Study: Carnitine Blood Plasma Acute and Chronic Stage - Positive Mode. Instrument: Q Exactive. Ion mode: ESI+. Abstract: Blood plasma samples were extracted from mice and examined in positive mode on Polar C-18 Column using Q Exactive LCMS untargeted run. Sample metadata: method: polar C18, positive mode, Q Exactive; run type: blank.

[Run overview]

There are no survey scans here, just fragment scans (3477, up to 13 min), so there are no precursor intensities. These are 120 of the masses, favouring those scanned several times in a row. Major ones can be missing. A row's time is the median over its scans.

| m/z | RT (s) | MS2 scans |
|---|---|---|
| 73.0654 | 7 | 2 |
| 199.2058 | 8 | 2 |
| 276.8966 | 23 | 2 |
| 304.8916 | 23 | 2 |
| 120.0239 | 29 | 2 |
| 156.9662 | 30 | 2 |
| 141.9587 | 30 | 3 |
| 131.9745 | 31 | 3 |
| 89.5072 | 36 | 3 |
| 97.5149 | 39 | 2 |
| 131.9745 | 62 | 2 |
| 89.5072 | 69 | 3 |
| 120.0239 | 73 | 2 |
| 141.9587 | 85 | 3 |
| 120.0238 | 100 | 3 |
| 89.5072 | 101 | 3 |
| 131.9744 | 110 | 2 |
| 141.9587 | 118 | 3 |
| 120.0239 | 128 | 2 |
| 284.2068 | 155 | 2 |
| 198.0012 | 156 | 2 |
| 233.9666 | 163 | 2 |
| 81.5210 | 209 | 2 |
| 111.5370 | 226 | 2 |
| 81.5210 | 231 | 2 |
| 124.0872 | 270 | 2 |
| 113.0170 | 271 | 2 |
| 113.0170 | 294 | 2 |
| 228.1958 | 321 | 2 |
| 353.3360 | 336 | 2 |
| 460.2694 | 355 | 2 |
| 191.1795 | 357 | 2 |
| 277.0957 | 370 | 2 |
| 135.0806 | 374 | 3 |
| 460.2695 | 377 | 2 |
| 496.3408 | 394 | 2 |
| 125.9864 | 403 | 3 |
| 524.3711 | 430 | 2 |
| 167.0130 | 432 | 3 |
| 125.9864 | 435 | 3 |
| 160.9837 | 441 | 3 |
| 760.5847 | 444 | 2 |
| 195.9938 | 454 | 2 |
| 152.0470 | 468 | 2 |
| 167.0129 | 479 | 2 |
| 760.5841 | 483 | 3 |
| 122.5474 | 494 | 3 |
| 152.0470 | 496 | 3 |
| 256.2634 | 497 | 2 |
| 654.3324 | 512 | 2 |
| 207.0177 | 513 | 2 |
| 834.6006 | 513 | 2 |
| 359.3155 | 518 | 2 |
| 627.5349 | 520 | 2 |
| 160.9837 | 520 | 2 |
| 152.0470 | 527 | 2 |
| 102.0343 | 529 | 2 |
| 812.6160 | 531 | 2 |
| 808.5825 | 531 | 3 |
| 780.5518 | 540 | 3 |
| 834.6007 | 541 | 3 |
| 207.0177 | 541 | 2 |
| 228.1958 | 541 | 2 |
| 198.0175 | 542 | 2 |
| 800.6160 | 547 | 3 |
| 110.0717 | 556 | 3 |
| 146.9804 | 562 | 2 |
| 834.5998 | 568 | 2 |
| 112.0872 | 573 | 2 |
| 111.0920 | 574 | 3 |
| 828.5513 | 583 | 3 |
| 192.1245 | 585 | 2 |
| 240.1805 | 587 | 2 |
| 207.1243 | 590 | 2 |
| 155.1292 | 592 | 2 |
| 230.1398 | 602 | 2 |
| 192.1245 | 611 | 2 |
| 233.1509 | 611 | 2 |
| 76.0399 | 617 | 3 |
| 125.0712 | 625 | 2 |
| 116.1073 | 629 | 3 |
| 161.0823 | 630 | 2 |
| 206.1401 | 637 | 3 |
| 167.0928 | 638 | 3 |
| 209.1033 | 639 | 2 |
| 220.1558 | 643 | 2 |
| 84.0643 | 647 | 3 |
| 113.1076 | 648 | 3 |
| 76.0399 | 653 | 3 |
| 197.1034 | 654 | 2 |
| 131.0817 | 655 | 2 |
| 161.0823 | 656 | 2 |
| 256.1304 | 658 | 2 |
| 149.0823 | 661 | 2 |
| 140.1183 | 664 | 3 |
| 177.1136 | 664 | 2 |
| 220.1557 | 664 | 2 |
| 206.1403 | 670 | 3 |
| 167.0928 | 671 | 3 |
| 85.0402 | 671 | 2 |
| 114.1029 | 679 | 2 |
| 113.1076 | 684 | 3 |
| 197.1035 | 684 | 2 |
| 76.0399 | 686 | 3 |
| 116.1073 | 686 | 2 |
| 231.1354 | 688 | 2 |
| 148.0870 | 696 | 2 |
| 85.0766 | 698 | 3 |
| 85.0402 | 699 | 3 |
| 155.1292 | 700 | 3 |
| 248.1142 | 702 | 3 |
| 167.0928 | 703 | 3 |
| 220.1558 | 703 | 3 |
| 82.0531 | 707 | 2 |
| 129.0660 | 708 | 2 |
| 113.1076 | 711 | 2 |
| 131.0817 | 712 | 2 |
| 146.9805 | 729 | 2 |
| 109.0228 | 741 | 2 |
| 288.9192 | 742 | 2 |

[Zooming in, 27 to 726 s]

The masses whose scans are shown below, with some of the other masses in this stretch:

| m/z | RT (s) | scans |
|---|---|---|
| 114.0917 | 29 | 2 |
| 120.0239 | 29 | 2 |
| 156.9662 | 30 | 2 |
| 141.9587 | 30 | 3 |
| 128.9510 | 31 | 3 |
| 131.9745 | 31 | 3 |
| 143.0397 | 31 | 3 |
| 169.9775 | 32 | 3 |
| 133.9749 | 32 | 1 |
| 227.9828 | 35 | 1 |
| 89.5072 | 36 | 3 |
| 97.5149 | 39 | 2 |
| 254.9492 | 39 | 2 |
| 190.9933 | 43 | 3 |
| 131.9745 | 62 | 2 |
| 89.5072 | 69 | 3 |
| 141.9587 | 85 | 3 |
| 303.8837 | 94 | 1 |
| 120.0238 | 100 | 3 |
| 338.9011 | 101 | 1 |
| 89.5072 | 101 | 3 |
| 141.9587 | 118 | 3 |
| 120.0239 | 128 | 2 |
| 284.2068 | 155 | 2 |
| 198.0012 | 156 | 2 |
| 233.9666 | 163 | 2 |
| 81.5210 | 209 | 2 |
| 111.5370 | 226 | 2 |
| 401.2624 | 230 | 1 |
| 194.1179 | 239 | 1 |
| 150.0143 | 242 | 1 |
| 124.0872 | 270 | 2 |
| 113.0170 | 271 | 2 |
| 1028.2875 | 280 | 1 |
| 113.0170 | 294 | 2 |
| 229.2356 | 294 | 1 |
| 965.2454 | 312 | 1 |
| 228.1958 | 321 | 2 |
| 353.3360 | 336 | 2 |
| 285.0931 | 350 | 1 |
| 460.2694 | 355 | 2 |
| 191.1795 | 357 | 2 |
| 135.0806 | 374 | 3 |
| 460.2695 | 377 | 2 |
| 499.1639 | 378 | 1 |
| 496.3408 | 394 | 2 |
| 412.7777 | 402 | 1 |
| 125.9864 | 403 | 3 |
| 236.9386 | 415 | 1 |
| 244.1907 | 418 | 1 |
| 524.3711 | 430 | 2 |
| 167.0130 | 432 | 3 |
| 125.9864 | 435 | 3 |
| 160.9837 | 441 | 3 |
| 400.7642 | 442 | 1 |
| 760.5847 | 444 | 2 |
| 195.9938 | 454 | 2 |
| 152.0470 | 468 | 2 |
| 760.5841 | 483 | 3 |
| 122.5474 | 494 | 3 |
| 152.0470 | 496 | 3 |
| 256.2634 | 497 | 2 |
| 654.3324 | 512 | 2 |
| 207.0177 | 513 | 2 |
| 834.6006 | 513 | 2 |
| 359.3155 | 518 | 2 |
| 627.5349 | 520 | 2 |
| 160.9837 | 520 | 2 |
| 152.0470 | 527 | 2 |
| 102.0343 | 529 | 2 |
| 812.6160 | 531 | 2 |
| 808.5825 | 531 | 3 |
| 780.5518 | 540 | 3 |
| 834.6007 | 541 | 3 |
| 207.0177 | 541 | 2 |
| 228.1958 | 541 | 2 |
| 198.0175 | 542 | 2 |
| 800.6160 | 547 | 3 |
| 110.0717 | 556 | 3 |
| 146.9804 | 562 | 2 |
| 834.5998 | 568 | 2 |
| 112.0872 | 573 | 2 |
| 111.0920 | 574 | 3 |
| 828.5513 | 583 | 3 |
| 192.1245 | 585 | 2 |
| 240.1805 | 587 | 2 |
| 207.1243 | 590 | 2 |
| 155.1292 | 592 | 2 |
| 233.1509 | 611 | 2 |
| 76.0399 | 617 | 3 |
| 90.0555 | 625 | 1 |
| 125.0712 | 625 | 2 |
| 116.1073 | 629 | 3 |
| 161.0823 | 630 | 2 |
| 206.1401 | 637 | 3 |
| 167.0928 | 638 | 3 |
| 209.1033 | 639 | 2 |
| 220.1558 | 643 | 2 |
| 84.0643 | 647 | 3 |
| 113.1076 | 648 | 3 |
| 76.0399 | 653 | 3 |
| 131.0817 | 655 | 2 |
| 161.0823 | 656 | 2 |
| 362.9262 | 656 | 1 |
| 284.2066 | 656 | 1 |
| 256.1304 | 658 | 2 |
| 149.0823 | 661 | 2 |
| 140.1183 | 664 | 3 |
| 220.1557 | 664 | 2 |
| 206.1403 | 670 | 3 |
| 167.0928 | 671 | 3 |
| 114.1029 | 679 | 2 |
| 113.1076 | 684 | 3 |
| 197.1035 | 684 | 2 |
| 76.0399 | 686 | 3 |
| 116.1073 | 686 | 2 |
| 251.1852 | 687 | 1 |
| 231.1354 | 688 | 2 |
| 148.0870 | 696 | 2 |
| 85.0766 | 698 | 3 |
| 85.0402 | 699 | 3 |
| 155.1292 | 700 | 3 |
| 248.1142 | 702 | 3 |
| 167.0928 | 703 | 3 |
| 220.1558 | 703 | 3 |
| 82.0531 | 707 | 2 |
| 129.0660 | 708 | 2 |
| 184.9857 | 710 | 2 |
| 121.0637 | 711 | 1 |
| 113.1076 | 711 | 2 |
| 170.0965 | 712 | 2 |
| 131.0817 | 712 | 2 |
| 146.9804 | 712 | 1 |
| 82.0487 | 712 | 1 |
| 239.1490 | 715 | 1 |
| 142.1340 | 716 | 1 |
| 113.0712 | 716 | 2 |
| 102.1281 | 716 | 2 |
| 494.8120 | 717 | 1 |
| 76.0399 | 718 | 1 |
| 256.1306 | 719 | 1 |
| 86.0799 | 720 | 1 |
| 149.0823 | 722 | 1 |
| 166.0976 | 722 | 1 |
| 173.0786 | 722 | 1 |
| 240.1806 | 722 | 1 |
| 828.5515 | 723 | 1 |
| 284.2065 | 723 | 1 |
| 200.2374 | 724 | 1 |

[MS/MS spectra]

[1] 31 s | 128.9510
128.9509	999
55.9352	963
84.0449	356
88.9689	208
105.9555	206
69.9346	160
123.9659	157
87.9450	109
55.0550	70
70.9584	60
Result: Best ion formula, uncertain: C2H3Cl2O2+. Some main peaks are unassigned, so the spectrum may be mixed.

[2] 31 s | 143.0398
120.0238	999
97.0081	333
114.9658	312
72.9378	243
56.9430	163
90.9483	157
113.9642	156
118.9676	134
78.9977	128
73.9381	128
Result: No confident match or formula.

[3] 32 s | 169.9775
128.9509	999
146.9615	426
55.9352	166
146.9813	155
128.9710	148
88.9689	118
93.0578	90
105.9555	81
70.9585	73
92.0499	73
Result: Likely inorganic or metal-containing ion. (p = 0.80)

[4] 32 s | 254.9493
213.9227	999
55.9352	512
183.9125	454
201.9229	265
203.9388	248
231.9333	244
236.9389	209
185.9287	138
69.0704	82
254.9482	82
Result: Likely iron adduct ion: FeC7H6N3O2Cl+. (p = 0.65)

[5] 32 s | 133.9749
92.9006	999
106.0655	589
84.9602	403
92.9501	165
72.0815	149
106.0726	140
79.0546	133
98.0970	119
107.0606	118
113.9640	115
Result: No annotation.

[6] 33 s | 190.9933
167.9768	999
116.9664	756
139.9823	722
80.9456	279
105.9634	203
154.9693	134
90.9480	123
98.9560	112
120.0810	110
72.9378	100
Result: Likely inorganic or metal-containing ion. (p = 0.80)

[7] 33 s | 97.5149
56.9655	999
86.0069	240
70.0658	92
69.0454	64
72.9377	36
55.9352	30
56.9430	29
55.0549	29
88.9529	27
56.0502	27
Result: No annotation.

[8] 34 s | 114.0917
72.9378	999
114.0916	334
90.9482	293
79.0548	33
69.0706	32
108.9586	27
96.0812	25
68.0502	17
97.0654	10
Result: Best ion formula, uncertain: C6H12NO+. Some main peaks are unassigned, so the spectrum may be mixed.

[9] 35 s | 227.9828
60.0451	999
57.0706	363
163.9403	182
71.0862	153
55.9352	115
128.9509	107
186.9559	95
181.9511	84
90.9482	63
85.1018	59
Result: Fragments with one fitting formula: 60.0451 C2H6NO+.

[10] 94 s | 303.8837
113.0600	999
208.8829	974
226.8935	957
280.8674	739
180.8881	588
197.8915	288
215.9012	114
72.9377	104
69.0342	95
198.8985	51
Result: Likely inorganic or metal-containing ion. (p = 0.80)

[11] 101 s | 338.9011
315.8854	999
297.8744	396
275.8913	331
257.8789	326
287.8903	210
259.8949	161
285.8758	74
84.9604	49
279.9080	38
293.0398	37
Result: Likely inorganic or metal-containing ion. (p = 0.80)

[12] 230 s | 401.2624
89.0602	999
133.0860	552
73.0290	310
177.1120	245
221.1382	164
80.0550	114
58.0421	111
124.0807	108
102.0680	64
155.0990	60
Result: Fragments with one fitting formula: 89.0602 C4H9O2+, 73.0290 C3H5O2+.

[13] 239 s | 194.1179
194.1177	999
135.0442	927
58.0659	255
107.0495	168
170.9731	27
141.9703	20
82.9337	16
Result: Tentatively (4-carboxyphenyl)methyl-trimethylazanium, C[N+](C)(C)Cc1ccc(C(=O)O)cc1 or a related isomer (C11H16NO2, [M]+). (p = 0.52).
Peak formulas, by exact mass:
58.0659 = C3H8N+
107.0495 = C7H7O+
135.0442 = C8H7O2+
194.1177 = precursor
Possible structures for C11H16NO2 [M]+ (probability):
(4-carboxyphenyl)methyl-trimethylazanium, C[N+](C)(C)Cc1ccc(C(=O)O)cc1 0.48
(3-carboxyphenyl)methyl-trimethylazanium, C[N+](C)(C)Cc1cccc(C(=O)O)c1 0.06
not listed 0.46

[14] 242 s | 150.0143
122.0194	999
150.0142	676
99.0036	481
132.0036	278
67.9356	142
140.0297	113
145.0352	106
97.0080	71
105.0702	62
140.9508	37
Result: Precursor loses H2O to 132.0036, CO to 122.0194.

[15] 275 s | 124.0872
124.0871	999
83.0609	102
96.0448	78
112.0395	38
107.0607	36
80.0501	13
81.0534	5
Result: Composition C6H10N3+; not identified further. A better scan would help confirm this. (p = 0.96).
Peak formulas, by exact mass:
80.0501 = C5H6N+
83.0609 = C4H7N2+
107.0607 = C6H7N2+
124.0871 = precursor

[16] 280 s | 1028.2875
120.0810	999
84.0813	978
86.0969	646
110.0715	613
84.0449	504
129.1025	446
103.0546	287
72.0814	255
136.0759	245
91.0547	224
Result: Fragments with one fitting formula: 129.1025 C6H13N2O+, 120.0810 C8H10N+, 110.0715 C5H8N3+, 103.0546 C8H7+, 91.0547 C7H7+, 86.0969 C5H12N+, 84.0813 C5H10N+, 84.0449 C4H6NO+, 72.0814 C4H10N+.

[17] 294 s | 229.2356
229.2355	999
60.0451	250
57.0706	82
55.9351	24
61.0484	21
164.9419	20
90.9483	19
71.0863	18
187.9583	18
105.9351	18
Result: Ion C14H30NO+, likely [M+H]+ of C14H29NO; structure open. What was isolated is the M+1 isotope of that ion. (p = 0.87)

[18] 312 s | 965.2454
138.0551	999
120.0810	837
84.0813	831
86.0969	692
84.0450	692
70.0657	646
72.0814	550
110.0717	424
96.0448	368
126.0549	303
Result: Fragments with one fitting formula: 120.0810 C8H10N+, 110.0717 C5H8N3+, 96.0448 C5H6NO+, 86.0969 C5H12N+, 84.0813 C5H10N+, 84.0450 C4H6NO+, 72.0814 C4H10N+, 70.0657 C4H8N+.

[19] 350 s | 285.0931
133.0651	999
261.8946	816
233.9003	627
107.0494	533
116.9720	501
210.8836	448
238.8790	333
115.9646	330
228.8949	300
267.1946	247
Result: Fragments with one fitting formula: 107.0494 C7H7O+.

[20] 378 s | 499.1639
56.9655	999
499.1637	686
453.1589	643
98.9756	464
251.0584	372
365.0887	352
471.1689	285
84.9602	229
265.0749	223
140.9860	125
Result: Precursor loses CO to 471.1689, CH2O2 to 453.1589.

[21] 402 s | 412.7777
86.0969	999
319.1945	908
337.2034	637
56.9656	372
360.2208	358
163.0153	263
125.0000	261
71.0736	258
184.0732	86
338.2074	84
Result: Fragments with one fitting formula: 86.0969 C5H12N+.

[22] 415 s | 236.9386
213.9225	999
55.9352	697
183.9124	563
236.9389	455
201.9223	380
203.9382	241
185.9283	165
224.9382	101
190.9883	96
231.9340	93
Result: Likely inorganic or metal-containing ion. (p = 0.80)

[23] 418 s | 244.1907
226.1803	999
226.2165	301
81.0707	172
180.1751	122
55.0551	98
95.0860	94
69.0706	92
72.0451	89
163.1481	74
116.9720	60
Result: Ion C13H26NO3+, likely [M+H]+ of C13H25NO3; structure open. (p = 0.85).
Peak formulas, by exact mass:
55.0551 = C4H7+
69.0706 = C5H9+
72.0451 = C3H6NO+
81.0707 = C6H9+
95.0860 = C7H11+
163.1481 = C12H19+
180.1751 = C12H22N+
226.1803 = C13H24NO2+
Possible structures for C13H25NO3 [M+H]+ (probability):
CN(C)C(=O)CCCCCCCCCC(=O)O (in silico) 0.09
N-Undecanoylglycine, CCCCCCCCCCC(=O)NCC(=O)O 0.04
12-formamidododecanoic acid, O=CNCCCCCCCCCCCC(=O)O 0.04
12-(methylamino)-12-oxododecanoic acid, CNC(=O)CCCCCCCCCCC(=O)O 0.03
not listed 0.80

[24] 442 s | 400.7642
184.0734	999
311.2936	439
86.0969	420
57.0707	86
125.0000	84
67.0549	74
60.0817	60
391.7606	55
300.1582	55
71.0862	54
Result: Fragments with one fitting formula: 86.0969 C5H12N+, 71.0862 C5H11+, 67.0549 C5H7+, 60.0817 C3H10N+, 57.0707 C4H9+.

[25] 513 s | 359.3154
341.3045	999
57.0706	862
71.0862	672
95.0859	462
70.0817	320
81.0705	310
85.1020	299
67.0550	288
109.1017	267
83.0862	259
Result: Probably MG 18:0, C21H42O4, as [M+H]+. (p = 0.75).
Peak formulas, by exact mass:
57.0706 = C4H9+
67.0550 = C5H7+
71.0862 = C5H11+
81.0705 = C6H9+
83.0862 = C6H11+
85.1020 = C6H13+
95.0859 = C7H11+
109.1017 = C8H13+

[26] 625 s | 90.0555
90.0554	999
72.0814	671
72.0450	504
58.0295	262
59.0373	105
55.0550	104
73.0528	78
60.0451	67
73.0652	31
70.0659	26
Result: Best ion formula, uncertain: C3H8NO2+. (p = 0.80).
Peak formulas, by exact mass:
58.0295 = C2H4NO+
60.0451 = C2H6NO+
72.0450 = C3H6NO+
90.0554 = precursor
Possible structures for C3H7NO2 [M+H]+ (probability):
Lactamide, CC(O)C(N)=O 0.12
not listed 0.88

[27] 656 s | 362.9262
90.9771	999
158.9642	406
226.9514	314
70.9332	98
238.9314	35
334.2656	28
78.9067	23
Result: Likely salt cluster ion. (p = 0.80)

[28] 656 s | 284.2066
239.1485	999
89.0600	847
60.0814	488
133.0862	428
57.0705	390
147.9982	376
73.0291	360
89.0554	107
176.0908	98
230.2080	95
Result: Composition C12H30NO6+; not identified further. A better scan would help confirm this. (p = 0.92).
Peak formulas, by exact mass:
57.0705 = C4H9+
73.0291 = C3H5O2+
89.0600 = C4H9O2+
133.0862 = C6H13O3+

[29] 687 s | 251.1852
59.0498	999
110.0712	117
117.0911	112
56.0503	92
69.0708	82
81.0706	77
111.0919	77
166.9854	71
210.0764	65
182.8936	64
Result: Tentatively Tetrapropylene glycol, CC(O)COC(C)COC(C)COC(C)CO or a related isomer (C12H26O5, [M+H]+). (p = 0.50).
Peak formulas, by exact mass:
59.0498 = C3H7O+
69.0708 = C5H9+
81.0706 = C6H9+
117.0911 = C6H13O2+
Possible structures for C12H26O5 [M+H]+ (probability):
Tetrapropylene glycol, CC(O)COC(C)COC(C)COC(C)CO 0.27
CC(O)COCC(C)OC(C)COCC(C)O 0.05
1-[2-[2-(2-hydroxypropoxy)propoxy]propoxy]propan-2-ol, CC(O)COCC(C)OCC(C)OCC(C)O 0.04
CC(O)COC(C)COCC(C)OCC(C)O 0.04
not listed 0.60

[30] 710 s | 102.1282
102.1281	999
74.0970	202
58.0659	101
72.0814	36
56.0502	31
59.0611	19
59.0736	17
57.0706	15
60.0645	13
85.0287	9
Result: Likely Triethylamine, CCN(CC)CC (C6H15N, [M+H]+). (p = 0.76).
Peak formulas, by exact mass:
57.0706 = C4H9+
58.0659 = C3H8N+
72.0814 = C4H10N+
74.0970 = C4H12N+
102.1281 = precursor
Possible structures for C6H15N [M+H]+ (probability):
Triethylamine, CCN(CC)CC 0.76
not listed 0.24

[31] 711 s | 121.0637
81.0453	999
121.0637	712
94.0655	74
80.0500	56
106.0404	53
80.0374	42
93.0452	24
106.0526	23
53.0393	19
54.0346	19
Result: Fragments with one fitting formula: 106.0404 C5H4N3+, 81.0453 C4H5N2+, 80.0500 C5H6N+.

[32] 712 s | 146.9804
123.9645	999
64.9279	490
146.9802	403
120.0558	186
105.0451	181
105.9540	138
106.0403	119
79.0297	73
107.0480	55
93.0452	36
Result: Likely magnesium adduct ion: MgC2H4N2O2Cl+. (p = 0.69)

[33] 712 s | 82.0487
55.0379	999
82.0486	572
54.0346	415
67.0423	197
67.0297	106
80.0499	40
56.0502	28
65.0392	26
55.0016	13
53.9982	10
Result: Precursor loses HCN to 55.0379.

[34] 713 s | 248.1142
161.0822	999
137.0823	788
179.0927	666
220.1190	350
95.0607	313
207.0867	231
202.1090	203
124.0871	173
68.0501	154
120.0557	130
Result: Best ion formula, uncertain: C11H14N5O2+. (p = 0.61).
Peak formulas, by exact mass:
68.0501 = C4H6N+
95.0607 = C5H7N2+
120.0557 = C6H6N3+
124.0871 = C6H10N3+
137.0823 = C6H9N4+
161.0822 = C8H9N4+
179.0927 = C8H11N4O+
202.1090 = C10H12N5+
220.1190 = C10H14N5O+

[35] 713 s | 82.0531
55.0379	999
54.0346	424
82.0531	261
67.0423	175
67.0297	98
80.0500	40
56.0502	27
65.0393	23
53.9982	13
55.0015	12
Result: Fragments with one fitting formula: 67.0297 C3H3N2+, 54.0346 C3H4N+.

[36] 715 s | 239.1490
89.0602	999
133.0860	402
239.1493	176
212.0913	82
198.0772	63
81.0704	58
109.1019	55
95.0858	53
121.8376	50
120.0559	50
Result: Likely pentaethylene glycol, OCCOCCOCCOCCOCCO (C10H22O6, [M+H]+). (p = 0.88). Class: Organooxygen compounds.
Peak formulas, by exact mass:
81.0704 = C6H9+
89.0602 = C4H9O2+ (piece *CCOCCO)
95.0858 = C7H11+
109.1019 = C8H13+
133.0860 = C6H13O3+ (piece *CCOCCOCCO)
239.1493 = precursor
Possible structures for C10H22O6 [M+H]+ (probability):
pentaethylene glycol, OCCOCCOCCOCCOCCO 0.88
not listed 0.12

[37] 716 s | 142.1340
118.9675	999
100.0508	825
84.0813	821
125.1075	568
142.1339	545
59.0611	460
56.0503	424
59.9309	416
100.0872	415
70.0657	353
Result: Composition C7H16N3+; not identified further. (p = 0.96).
Peak formulas, by exact mass:
56.0503 = C3H6N+
59.0611 = C2H7N2+
70.0657 = C4H8N+
84.0813 = C5H10N+
100.0872 = C4H10N3+
125.1075 = C7H13N2+
142.1339 = precursor

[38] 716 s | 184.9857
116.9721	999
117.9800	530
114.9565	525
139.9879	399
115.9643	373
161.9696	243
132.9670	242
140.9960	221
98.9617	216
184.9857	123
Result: Likely inorganic or metal-containing ion. (p = 0.80)

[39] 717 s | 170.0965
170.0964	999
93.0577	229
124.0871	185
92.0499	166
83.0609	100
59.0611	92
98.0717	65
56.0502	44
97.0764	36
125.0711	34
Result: Composition C12H12N+; not identified further.

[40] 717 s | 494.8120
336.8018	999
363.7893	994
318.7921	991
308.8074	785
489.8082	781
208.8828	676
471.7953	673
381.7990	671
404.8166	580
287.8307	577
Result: Likely inorganic or metal-containing ion. (p = 0.80)

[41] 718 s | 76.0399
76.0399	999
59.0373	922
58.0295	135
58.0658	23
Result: Best ion formula, uncertain: C2H6NO2+. (p = 0.67).
Peak formulas, by exact mass:
58.0295 = C2H4NO+
76.0399 = precursor
Possible structures for C2H5NO2 [M+H]+ (probability):
N,N-dihydroxyethenamine, C=CN(O)O 0.11
Glycine, NCC(=O)O 0.08
Nitroethane, CC[N+](=O)[O-] 0.06
2-hydroxyacetamide, NC(=O)CO 0.05
Acetohydroxamic acid, CC(=O)NO 0.04
not listed 0.66

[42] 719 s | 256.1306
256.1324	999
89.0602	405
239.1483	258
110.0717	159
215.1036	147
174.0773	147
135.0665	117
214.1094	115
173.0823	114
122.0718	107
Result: Best ion formula, uncertain: C12H14N7+. A better scan would help confirm this. (p = 0.76).
Peak formulas, by exact mass:
110.0717 = C5H8N3+
122.0718 = C6H8N3+
135.0665 = C6H7N4+
173.0823 = C9H9N4+
174.0773 = C8H8N5+
214.1094 = C11H12N5+
256.1324 = precursor

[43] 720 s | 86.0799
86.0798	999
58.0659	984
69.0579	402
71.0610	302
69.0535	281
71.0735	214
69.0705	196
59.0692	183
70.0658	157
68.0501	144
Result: Precursor loses NH3 to 69.0535.

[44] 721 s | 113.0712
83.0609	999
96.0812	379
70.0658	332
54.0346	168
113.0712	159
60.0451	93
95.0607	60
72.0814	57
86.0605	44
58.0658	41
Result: Ion C5H9N2O+, likely [M+H]+ of C5H8N2O; structure open. (p = 0.76).
Peak formulas, by exact mass:
54.0346 = C3H4N+
58.0658 = C3H8N+
60.0451 = C2H6NO+
70.0658 = C4H8N+
83.0609 = C4H7N2+
86.0605 = C4H8NO+
95.0607 = C5H7N2+
113.0712 = precursor

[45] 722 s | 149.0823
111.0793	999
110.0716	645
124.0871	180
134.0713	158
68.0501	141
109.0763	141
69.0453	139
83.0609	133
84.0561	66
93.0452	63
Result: Best ion formula, uncertain: C7H9N4+.

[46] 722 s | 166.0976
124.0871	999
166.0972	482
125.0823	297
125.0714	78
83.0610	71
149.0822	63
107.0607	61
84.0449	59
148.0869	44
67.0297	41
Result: Ion C8H12N3O+, likely [M+H]+ of C8H11N3O; structure open. (p = 0.88).
Peak formulas, by exact mass:
67.0297 = C3H3N2+
83.0610 = C4H7N2+
84.0449 = C4H6NO+
107.0607 = C6H7N2+
124.0871 = C6H10N3+
125.0714 = C6H9N2O+
148.0869 = C8H10N3+
166.0972 = precursor
Possible structures for C8H11N3O [M+H]+ (probability):
N-(2,5-dimethylpyrimidin-4-yl)acetamide, CC(=O)Nc1nc(C)ncc1C (in silico) 0.09
CC(=O)Nc1cnc(C)nc1C (in silico) 0.04
CC(=O)Nc1nc(C)cnc1C (in silico) 0.04
not listed 0.83

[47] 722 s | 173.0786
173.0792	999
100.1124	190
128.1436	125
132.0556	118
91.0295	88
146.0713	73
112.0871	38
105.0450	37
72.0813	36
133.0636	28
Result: Fragments with one fitting formula: 112.0871 C5H10N3+, 105.0450 C6H5N2+, 91.0295 C5H3N2+.

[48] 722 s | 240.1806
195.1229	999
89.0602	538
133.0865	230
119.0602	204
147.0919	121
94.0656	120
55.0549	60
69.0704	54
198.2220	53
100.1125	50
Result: Ion C10H26NO5+, likely [M+NH4]+ of C10H22O5; structure open. A better scan would help confirm this. (p = 0.91).
Peak formulas, by exact mass:
55.0549 = C4H7+
69.0704 = C5H9+
89.0602 = C4H9O2+
195.1229 = C8H19O5+
Possible structures for C10H22O5 [M+NH4]+ (probability):
3,6,9,12-Tetraoxatetradecan-1-ol, CCOCCOCCOCCOCCO 0.46
not listed 0.54

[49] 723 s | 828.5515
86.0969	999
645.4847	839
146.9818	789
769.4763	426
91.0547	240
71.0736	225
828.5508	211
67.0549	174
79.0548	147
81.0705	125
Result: Ion C46H80NNaO8P+, likely [M+Na]+ of C46H80NO8P; structure open. (p = 0.82).
Peak formulas, by exact mass:
67.0549 = C5H7+
79.0548 = C6H7+
81.0705 = C6H9+
86.0969 = C5H12N+
91.0547 = C7H7+
146.9818 = C2H5NaO4P+
828.5508 = precursor

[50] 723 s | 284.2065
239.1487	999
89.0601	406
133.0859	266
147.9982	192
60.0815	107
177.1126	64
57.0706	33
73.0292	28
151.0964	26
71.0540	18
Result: Ion C12H30NO6+, likely [M+NH4]+ of C12H26O6; structure open. (p = 0.89).
Peak formulas, by exact mass:
89.0601 = C4H9O2+
133.0859 = C6H13O3+
239.1487 = C10H23O6+
Possible structures for C12H26O6 [M+NH4]+ (probability):
3,6,9,12,15-Pentaoxaheptadecan-1-ol, CCOCCOCCOCCOCCOCCO 0.32
not listed 0.68

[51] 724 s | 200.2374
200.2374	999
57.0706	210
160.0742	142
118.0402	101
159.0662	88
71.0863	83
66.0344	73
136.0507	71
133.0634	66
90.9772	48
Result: Composition C13H30N+; not identified further.

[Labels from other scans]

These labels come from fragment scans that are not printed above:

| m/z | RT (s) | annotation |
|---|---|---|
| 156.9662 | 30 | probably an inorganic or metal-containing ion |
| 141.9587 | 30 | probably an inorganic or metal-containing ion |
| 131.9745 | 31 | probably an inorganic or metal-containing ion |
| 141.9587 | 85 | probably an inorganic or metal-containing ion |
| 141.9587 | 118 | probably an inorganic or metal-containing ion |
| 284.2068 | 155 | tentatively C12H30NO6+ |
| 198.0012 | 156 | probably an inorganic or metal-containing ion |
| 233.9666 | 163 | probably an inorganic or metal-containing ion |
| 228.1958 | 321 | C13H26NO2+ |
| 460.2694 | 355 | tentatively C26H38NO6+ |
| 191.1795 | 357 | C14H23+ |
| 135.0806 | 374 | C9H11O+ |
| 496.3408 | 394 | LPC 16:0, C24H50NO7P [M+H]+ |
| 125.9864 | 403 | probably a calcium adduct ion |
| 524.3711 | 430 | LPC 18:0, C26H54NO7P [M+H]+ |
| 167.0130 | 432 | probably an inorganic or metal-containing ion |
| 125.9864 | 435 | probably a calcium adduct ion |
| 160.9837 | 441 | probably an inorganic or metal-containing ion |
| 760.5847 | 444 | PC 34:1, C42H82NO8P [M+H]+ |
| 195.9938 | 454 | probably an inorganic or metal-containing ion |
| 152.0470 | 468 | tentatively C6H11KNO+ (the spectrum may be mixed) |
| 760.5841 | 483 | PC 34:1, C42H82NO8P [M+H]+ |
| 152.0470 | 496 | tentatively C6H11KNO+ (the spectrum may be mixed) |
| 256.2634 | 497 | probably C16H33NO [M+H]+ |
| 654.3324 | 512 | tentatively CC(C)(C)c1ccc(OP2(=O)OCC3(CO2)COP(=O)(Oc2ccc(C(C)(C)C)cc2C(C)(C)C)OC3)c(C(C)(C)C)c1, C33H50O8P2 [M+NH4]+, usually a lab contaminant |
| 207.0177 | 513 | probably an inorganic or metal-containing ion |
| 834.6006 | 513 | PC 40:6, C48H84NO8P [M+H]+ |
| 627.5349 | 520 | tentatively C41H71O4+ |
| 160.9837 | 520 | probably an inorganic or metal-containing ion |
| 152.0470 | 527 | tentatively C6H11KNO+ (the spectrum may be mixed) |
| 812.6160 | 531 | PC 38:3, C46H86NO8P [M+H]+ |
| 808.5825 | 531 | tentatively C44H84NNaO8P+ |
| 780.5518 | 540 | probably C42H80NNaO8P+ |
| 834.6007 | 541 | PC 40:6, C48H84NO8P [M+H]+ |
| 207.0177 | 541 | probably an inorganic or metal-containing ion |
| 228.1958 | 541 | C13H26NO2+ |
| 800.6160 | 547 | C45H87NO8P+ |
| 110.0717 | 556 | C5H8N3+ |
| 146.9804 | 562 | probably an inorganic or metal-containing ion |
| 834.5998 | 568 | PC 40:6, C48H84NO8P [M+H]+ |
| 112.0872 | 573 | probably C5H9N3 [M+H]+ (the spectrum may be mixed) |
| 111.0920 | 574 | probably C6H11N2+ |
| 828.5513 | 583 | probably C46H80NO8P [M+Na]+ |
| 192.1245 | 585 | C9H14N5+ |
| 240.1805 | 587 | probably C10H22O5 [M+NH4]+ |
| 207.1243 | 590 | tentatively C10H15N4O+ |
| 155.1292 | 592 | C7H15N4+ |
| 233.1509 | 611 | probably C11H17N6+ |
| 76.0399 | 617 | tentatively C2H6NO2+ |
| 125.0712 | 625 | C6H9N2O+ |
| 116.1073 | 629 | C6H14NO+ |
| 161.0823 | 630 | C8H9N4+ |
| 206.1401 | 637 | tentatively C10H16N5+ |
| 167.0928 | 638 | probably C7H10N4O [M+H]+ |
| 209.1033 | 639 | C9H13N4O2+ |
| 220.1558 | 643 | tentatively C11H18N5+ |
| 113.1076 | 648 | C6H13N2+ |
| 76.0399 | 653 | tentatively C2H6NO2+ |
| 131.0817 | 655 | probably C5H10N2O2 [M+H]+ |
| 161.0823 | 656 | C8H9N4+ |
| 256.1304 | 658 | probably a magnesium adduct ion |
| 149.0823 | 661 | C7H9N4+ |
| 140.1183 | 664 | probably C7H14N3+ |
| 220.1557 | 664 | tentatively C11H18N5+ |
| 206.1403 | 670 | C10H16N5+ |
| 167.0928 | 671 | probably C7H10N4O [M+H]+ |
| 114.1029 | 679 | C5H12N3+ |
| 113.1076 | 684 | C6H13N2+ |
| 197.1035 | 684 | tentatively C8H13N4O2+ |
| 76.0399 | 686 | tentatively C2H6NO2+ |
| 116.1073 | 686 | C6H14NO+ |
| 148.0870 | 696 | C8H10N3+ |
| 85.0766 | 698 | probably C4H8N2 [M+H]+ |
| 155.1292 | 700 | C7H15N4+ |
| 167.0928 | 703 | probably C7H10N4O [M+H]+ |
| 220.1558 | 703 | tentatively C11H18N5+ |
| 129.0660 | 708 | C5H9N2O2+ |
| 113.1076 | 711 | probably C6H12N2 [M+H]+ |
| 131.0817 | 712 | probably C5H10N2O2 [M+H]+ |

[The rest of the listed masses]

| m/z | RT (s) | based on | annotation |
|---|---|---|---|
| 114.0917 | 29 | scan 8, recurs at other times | tentatively C6H12NO+ (the spectrum may be mixed) (perhaps background, or a peak's tail) |
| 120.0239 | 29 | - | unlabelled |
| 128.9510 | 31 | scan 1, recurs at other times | tentatively C2H3Cl2O2+ (the spectrum may be mixed) (perhaps background, or a peak's tail) |
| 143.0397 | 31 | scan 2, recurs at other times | unlabelled (perhaps background, or a peak's tail) |
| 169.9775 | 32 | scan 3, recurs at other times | probably an inorganic or metal-containing ion (perhaps background, or a peak's tail) |
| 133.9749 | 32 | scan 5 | unlabelled |
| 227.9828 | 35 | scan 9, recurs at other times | unlabelled (perhaps background, or a peak's tail) |
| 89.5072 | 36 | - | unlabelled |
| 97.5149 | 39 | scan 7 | unlabelled |
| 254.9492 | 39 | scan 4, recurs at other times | probably an iron adduct ion (perhaps background, or a peak's tail) |
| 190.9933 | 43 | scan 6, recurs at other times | probably an inorganic or metal-containing ion (perhaps background, or a peak's tail) |
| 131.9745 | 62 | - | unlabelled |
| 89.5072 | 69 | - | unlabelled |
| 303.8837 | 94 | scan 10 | probably an inorganic or metal-containing ion |
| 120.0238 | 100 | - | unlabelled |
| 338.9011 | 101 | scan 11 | probably an inorganic or metal-containing ion |
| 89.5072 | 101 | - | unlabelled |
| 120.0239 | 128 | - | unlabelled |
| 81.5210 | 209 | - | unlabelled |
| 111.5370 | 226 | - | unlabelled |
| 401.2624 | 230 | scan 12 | unlabelled |
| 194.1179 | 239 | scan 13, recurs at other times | tentatively (4-carboxyphenyl)methyl-trimethylazanium or an isomer, C11H16NO2 [M]+, usually a lab contaminant (perhaps background, or a peak's tail) |
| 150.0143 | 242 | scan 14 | unlabelled |
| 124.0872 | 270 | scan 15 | probably C6H10N3+ |
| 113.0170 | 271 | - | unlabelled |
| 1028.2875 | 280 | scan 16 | unlabelled |
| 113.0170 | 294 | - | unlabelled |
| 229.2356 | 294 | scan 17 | perhaps an isotope peak of C14H30NO+ |
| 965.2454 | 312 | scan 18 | unlabelled |
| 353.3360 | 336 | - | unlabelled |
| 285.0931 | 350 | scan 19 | unlabelled |
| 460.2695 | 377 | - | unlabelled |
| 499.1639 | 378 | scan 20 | unlabelled |
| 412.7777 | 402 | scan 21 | unlabelled |
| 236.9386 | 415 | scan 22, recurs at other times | probably an inorganic or metal-containing ion (perhaps background, or a peak's tail) |
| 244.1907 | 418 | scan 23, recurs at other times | probably C13H25NO3 [M+H]+ (perhaps background, or a peak's tail) |
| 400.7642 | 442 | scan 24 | unlabelled |
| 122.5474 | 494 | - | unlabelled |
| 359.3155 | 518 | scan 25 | likely MG 18:0, C21H42O4 [M+H]+ |
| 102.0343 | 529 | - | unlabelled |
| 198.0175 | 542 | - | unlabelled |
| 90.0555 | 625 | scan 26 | tentatively C3H8NO2+ |
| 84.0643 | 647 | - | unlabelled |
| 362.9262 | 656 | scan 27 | probably a salt cluster ion |
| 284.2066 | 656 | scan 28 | probably C12H30NO6+ |
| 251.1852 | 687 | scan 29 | tentatively Tetrapropylene glycol or an isomer, C12H26O5 [M+H]+, usually a lab contaminant |
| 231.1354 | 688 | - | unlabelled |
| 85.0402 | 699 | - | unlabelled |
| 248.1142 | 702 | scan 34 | tentatively C11H14N5O2+ |
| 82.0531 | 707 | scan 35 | unlabelled |
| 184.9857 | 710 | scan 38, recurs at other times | probably an inorganic or metal-containing ion (perhaps background, or a peak's tail) |
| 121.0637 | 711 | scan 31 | unlabelled |
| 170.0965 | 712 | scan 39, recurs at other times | probably C12H12N+ (perhaps background, or a peak's tail) |
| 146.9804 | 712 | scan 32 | probably a magnesium adduct ion |
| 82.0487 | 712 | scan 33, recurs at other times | unlabelled (perhaps background, or a peak's tail) |
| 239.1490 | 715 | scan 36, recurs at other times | likely pentaethylene glycol, C10H22O6 [M+H]+, usually a lab contaminant (perhaps background, or a peak's tail) |
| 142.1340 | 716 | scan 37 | C7H16N3+ |
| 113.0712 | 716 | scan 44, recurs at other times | probably C5H8N2O [M+H]+ (perhaps background, or a peak's tail) |
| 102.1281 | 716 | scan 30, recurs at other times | likely Triethylamine, C6H15N [M+H]+, usually a lab contaminant (perhaps background, or a peak's tail) |
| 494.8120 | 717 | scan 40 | probably an inorganic or metal-containing ion |
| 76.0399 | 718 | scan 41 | tentatively C2H6NO2+ |
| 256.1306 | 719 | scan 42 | tentatively C12H14N7+ |
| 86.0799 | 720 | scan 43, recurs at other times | unlabelled (perhaps background, or a peak's tail) |
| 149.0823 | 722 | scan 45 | tentatively C7H9N4+ |
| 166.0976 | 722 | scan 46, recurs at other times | probably C8H11N3O [M+H]+ (perhaps background, or a peak's tail) |
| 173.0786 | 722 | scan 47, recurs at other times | unlabelled (perhaps background, or a peak's tail) |
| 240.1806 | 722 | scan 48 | probably C10H22O5 [M+NH4]+ |
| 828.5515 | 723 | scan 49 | probably C46H80NO8P [M+Na]+ |
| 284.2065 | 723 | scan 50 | probably C12H26O6 [M+NH4]+ |
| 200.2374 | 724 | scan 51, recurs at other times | probably C13H30N+ (perhaps background, or a peak's tail) |